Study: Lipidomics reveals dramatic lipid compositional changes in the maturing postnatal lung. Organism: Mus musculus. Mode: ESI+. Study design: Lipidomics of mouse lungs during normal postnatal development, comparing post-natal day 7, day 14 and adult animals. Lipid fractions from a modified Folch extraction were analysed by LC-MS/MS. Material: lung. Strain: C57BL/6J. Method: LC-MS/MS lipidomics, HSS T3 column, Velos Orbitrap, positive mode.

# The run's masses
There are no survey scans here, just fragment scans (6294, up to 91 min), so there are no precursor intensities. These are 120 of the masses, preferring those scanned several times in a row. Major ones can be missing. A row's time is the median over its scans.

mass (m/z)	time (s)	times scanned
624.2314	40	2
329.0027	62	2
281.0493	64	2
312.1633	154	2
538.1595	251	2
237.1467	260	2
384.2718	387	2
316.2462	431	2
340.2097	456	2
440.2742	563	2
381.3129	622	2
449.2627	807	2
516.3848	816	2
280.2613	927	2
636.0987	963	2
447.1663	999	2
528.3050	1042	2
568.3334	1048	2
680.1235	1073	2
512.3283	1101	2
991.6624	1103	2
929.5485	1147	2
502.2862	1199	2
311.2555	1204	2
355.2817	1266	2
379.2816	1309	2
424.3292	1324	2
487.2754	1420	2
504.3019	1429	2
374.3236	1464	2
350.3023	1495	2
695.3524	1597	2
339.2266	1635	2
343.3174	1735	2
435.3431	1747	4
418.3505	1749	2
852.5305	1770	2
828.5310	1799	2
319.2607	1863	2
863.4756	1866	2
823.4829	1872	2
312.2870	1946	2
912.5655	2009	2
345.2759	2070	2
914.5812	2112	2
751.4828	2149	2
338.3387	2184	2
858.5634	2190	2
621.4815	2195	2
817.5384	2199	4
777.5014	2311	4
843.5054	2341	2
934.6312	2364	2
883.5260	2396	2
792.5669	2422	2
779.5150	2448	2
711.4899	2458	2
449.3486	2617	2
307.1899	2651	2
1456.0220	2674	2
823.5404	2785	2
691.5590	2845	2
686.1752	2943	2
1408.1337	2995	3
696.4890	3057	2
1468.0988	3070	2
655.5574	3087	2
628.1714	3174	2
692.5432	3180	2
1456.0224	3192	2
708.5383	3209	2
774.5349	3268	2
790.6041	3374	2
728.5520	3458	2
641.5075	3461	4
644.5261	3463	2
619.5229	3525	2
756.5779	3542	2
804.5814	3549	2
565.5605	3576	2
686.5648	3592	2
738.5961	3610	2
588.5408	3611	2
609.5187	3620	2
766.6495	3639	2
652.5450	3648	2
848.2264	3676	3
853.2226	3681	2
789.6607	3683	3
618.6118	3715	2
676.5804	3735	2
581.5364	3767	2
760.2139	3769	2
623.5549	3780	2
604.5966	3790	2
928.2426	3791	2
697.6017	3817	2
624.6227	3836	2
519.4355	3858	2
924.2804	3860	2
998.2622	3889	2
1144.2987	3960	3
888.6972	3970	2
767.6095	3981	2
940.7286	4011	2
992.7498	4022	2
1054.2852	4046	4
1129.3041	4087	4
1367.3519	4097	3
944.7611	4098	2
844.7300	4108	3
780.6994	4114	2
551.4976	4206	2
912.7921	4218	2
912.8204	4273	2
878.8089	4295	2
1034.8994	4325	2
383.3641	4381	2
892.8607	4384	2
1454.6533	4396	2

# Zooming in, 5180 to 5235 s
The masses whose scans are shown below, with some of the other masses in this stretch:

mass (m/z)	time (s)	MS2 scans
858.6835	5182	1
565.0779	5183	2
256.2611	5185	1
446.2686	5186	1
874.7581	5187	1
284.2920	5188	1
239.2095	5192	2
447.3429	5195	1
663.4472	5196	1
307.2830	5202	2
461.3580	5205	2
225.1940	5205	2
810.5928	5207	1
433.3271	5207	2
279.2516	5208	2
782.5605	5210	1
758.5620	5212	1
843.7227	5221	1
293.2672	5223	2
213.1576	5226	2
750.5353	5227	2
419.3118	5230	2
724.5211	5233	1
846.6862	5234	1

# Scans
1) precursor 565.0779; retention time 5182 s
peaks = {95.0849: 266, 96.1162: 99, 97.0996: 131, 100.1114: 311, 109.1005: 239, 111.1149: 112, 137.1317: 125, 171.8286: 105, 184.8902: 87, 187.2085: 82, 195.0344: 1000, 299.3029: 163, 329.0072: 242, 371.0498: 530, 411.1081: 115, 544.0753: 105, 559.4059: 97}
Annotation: Candidate ion formulas, none certain: C16H27N2O16P2+ 0.66. The first would be C16H26N2O16P2 as [M+H]+. Assuming C16H27N2O16P2+: fragments: 371.0498 C15H16O9P+, 329.0072 C7H9N2O13+, 137.1317 C10H17+, 109.1005 C8H13+, 100.1114 C6H14N+, 97.0996 C7H13+, 95.0849 C7H11+.

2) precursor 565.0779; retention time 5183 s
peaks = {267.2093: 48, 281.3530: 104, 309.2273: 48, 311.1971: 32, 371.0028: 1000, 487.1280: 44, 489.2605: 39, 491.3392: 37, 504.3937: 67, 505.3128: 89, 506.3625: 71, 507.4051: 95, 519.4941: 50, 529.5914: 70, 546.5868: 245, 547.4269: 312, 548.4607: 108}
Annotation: [M+H]+ of C16H26N2O16P2; a weak lead is dTDP-D-glucose, Cc1cn(C2CC(O)C(COP(=O)(O)OP(=O)(O)OC3OC(CO)C(O)C(O)C3O)O2)c(=O)[nH]c1=O or something close to it. Confidence 0.56.
Peak assignments:
  371.0028 = C9H13N2O10P2+

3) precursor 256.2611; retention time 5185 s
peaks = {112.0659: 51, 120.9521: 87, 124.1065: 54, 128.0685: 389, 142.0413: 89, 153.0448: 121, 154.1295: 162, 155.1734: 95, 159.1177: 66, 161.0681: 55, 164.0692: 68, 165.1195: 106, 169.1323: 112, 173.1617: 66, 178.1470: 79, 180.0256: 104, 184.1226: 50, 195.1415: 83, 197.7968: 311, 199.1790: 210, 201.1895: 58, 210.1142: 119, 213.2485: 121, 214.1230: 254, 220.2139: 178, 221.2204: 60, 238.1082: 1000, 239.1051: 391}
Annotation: Best ion formula, uncertain: C16H34NO+. Much of the strong signal is not assigned to this ion.

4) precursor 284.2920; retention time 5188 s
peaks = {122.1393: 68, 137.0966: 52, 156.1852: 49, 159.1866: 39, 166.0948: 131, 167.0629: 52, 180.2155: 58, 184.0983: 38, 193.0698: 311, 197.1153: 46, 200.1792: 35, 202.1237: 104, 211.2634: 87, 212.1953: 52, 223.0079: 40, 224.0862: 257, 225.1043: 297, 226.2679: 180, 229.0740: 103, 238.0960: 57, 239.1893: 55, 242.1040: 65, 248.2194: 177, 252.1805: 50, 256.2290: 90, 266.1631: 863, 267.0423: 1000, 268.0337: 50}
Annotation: Best ion formula, uncertain: C18H38NO+. Much of the strong signal is not assigned to this ion.

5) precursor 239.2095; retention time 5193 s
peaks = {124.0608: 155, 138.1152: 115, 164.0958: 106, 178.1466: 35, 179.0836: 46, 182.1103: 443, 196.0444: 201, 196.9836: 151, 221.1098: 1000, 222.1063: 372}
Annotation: Ion formula C14H27N2O+; adduct and structure open. This scan alone may not settle the call. Much of the strong signal is not assigned to this ion.

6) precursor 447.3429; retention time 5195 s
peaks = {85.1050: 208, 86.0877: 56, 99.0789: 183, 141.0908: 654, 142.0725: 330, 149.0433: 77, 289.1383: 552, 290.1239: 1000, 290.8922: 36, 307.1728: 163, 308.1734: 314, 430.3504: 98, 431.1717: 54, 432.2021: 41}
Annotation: Best ion formula, uncertain: C28H47O4+. Much of the strong signal is not assigned to this ion.

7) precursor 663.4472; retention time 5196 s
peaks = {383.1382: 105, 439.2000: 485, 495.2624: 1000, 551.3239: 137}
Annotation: Likely Tris(2,4-di-tert-butylphenyl)phosphate, CC(C)(C)c1ccc(OP(=O)(Oc2ccc(C(C)(C)C)cc2C(C)(C)C)Oc2ccc(C(C)(C)C)cc2C(C)(C)C)c(C(C)(C)C)c1 or a close isomer (C42H63O4P, [M+H]+). Confidence 0.83.
Peak assignments:
  383.1382 = C22H24O4P+
  439.2000 = C26H32O4P+
  495.2624 = C30H40O4P+
  551.3239 = C34H48O4P+
Candidates for C42H63O4P [M+H]+, with the chance of each:
  0.43 Tris(2,4-di-tert-butylphenyl)phosphate, CC(C)(C)c1ccc(OP(=O)(Oc2ccc(C(C)(C)C)cc2C(C)(C)C)Oc2ccc(C(C)(C)C)cc2C(C)(C)C)c(C(C)(C)C)c1
  0.03 tris(3,5-ditert-butylphenyl) phosphate, CC(C)(C)c1cc(OP(=O)(Oc2cc(C(C)(C)C)cc(C(C)(C)C)c2)Oc2cc(C(C)(C)C)cc(C(C)(C)C)c2)cc(C(C)(C)C)c1
  0.54 other

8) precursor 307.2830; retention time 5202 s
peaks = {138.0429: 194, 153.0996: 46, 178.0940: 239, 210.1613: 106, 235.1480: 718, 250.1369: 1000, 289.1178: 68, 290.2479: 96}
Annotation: Ion formula C18H35N4+; adduct and structure open. This scan alone may not settle the call. Much of the strong signal is not assigned to this ion.

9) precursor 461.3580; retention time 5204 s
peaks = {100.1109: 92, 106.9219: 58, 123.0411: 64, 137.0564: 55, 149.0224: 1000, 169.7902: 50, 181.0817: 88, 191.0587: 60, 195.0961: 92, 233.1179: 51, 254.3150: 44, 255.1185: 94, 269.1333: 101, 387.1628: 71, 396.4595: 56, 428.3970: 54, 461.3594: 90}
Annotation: C29H49O4+; most likely C29H48O4 as [M+H]+. No structure assigned. Confidence 0.77. Likely class: Benzene and substituted derivatives.
Peak assignments:
  149.0224 = C8H5O3+
  461.3594 = C29H49O4+ precursor
Candidates for C29H48O4 [M+H]+, with the chance of each:
  0.20 1-O-decyl 2-O-undecyl benzene-1,2-dicarboxylate, CCCCCCCCCCCOC(=O)c1ccccc1C(=O)OCCCCCCCCCC
  0.07 2-henicosoxycarbonylbenzoic acid, CCCCCCCCCCCCCCCCCCCCCOC(=O)c1ccccc1C(=O)O
  0.73 other

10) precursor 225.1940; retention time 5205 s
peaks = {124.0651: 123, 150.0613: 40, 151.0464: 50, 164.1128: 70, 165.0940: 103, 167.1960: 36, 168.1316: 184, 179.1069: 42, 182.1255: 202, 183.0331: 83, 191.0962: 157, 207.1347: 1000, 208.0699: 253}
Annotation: Ion formula C13H25N2O+; adduct and structure open. This scan alone may not settle the call. Much of the strong signal is not assigned to this ion.

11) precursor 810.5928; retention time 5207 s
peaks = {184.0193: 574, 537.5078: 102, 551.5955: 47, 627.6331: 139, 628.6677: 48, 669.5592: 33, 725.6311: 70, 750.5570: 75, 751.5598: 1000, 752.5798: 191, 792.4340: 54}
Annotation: Likely the lipid PC 38:4 (C46H84NO8P, [M+H]+). Confidence 0.71.
Peak assignments:
  751.5598 = C44H80O7P+

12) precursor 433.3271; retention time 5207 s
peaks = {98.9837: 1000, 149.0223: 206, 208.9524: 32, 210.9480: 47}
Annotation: Best ion formula, uncertain: C27H45O4+. This scan alone may not settle the call. Much of the strong signal is not assigned to this ion.

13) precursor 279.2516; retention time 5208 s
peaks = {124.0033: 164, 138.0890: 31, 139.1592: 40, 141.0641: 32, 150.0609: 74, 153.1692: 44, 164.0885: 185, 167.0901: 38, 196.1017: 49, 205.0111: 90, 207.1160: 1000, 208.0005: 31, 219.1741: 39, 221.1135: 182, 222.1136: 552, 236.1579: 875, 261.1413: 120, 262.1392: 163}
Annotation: Best ion formula, uncertain: C16H31N4+. This scan alone may not settle the call. Much of the strong signal is not assigned to this ion.

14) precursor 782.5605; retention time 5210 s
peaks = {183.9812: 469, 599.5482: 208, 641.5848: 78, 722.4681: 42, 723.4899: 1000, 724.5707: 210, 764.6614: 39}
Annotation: Likely the lipid PC 34:1 (C42H82NO8P, [M+Na]+). Confidence 0.71.
Peak assignments:
  599.5482 = C37H76O3P+
  723.4899 = C39H73NaO8P+

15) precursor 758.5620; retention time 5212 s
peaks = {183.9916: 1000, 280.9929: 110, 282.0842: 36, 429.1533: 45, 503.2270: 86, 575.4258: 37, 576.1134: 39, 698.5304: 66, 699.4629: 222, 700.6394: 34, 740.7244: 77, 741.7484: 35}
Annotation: Best ion formula, uncertain: C42H81NO8P+. This scan alone may not settle the call. Confidence 0.78.
Peak assignments:
  183.9916 = C7H5O4P+•

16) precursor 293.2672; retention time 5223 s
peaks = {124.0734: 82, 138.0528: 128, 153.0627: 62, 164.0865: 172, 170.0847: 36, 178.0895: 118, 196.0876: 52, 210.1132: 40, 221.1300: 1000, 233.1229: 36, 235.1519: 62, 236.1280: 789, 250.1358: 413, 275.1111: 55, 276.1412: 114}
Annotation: Ion formula C17H33N4+; adduct and structure open. This scan alone may not settle the call. Much of the strong signal is not assigned to this ion.

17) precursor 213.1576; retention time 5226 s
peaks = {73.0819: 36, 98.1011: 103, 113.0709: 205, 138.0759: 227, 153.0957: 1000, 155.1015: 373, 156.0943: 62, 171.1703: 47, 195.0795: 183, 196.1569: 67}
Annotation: Best ion formula, uncertain: C11H21N2O2+. Much of the strong signal is not assigned to this ion.

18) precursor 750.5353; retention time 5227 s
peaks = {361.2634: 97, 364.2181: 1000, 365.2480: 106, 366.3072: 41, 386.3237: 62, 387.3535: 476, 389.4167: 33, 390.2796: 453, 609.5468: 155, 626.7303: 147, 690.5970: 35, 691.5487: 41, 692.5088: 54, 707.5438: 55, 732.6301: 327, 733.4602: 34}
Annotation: Best ion formula, uncertain: C43H77NO7P+.

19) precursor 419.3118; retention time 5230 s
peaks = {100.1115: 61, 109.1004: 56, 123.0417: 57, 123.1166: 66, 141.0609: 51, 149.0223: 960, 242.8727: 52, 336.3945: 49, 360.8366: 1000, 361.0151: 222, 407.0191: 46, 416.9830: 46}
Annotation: Best ion formula, uncertain: C26H43O4+.

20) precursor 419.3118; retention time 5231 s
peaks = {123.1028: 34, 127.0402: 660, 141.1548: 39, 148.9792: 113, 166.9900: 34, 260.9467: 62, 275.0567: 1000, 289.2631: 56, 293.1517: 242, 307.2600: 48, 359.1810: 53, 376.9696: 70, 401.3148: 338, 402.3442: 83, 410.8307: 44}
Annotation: Best ion formula, uncertain: C26H43O4+. Much of the strong signal is not assigned to this ion.

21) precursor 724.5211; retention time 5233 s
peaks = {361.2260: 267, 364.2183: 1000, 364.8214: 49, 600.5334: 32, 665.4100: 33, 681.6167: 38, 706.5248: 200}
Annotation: Ion formula C41H75NO7P+; adduct and structure open. This scan alone may not settle the call.

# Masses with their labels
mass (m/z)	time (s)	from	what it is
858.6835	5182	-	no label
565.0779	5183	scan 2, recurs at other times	tentatively dTDP-D-glucose or an isomer, C16H26N2O16P2 [M+H]+ (perhaps background, or a peak's tail)
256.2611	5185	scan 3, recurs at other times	tentatively C16H34NO+ (the spectrum may be mixed) (perhaps background, or a peak's tail)
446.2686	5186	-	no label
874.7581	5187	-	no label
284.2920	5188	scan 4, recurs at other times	tentatively C18H38NO+ (the spectrum may be mixed) (perhaps background, or a peak's tail)
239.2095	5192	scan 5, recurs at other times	probably C14H27N2O+ (the spectrum may be mixed) (perhaps background, or a peak's tail)
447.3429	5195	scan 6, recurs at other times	tentatively C28H47O4+ (the spectrum may be mixed) (perhaps background, or a peak's tail)
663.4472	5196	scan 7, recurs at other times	likely Tris(2,4-di-tert-butylphenyl)phosphate or an isomer, C42H63O4P [M+H]+, usually a lab contaminant (perhaps background, or a peak's tail)
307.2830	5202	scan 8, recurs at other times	probably C18H35N4+ (the spectrum may be mixed) (perhaps background, or a peak's tail)
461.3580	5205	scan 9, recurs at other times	probably C29H48O4 [M+H]+ (perhaps background, or a peak's tail)
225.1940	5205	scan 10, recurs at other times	probably C13H25N2O+ (the spectrum may be mixed) (perhaps background, or a peak's tail)
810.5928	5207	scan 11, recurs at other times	likely PC 38:4, C46H84NO8P [M+H]+ (perhaps background, or a peak's tail)
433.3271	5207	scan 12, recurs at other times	tentatively C27H45O4+ (the spectrum may be mixed) (perhaps background, or a peak's tail)
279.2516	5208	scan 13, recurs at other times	tentatively C16H31N4+ (the spectrum may be mixed) (perhaps background, or a peak's tail)
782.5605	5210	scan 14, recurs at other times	likely PC 34:1, C42H82NO8P [M+Na]+ (perhaps background, or a peak's tail)
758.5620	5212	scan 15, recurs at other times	tentatively C42H81NO8P+ (perhaps background, or a peak's tail)
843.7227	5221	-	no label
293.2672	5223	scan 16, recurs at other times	probably C17H33N4+ (the spectrum may be mixed) (perhaps background, or a peak's tail)
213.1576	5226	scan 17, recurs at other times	tentatively C11H21N2O2+ (the spectrum may be mixed) (perhaps background, or a peak's tail)
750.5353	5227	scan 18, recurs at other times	tentatively C43H77NO7P+ (perhaps background, or a peak's tail)
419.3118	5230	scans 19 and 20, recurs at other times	tentatively C26H43O4+ (perhaps background, or a peak's tail)
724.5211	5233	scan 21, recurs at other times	probably C41H75NO7P+ (perhaps background, or a peak's tail)
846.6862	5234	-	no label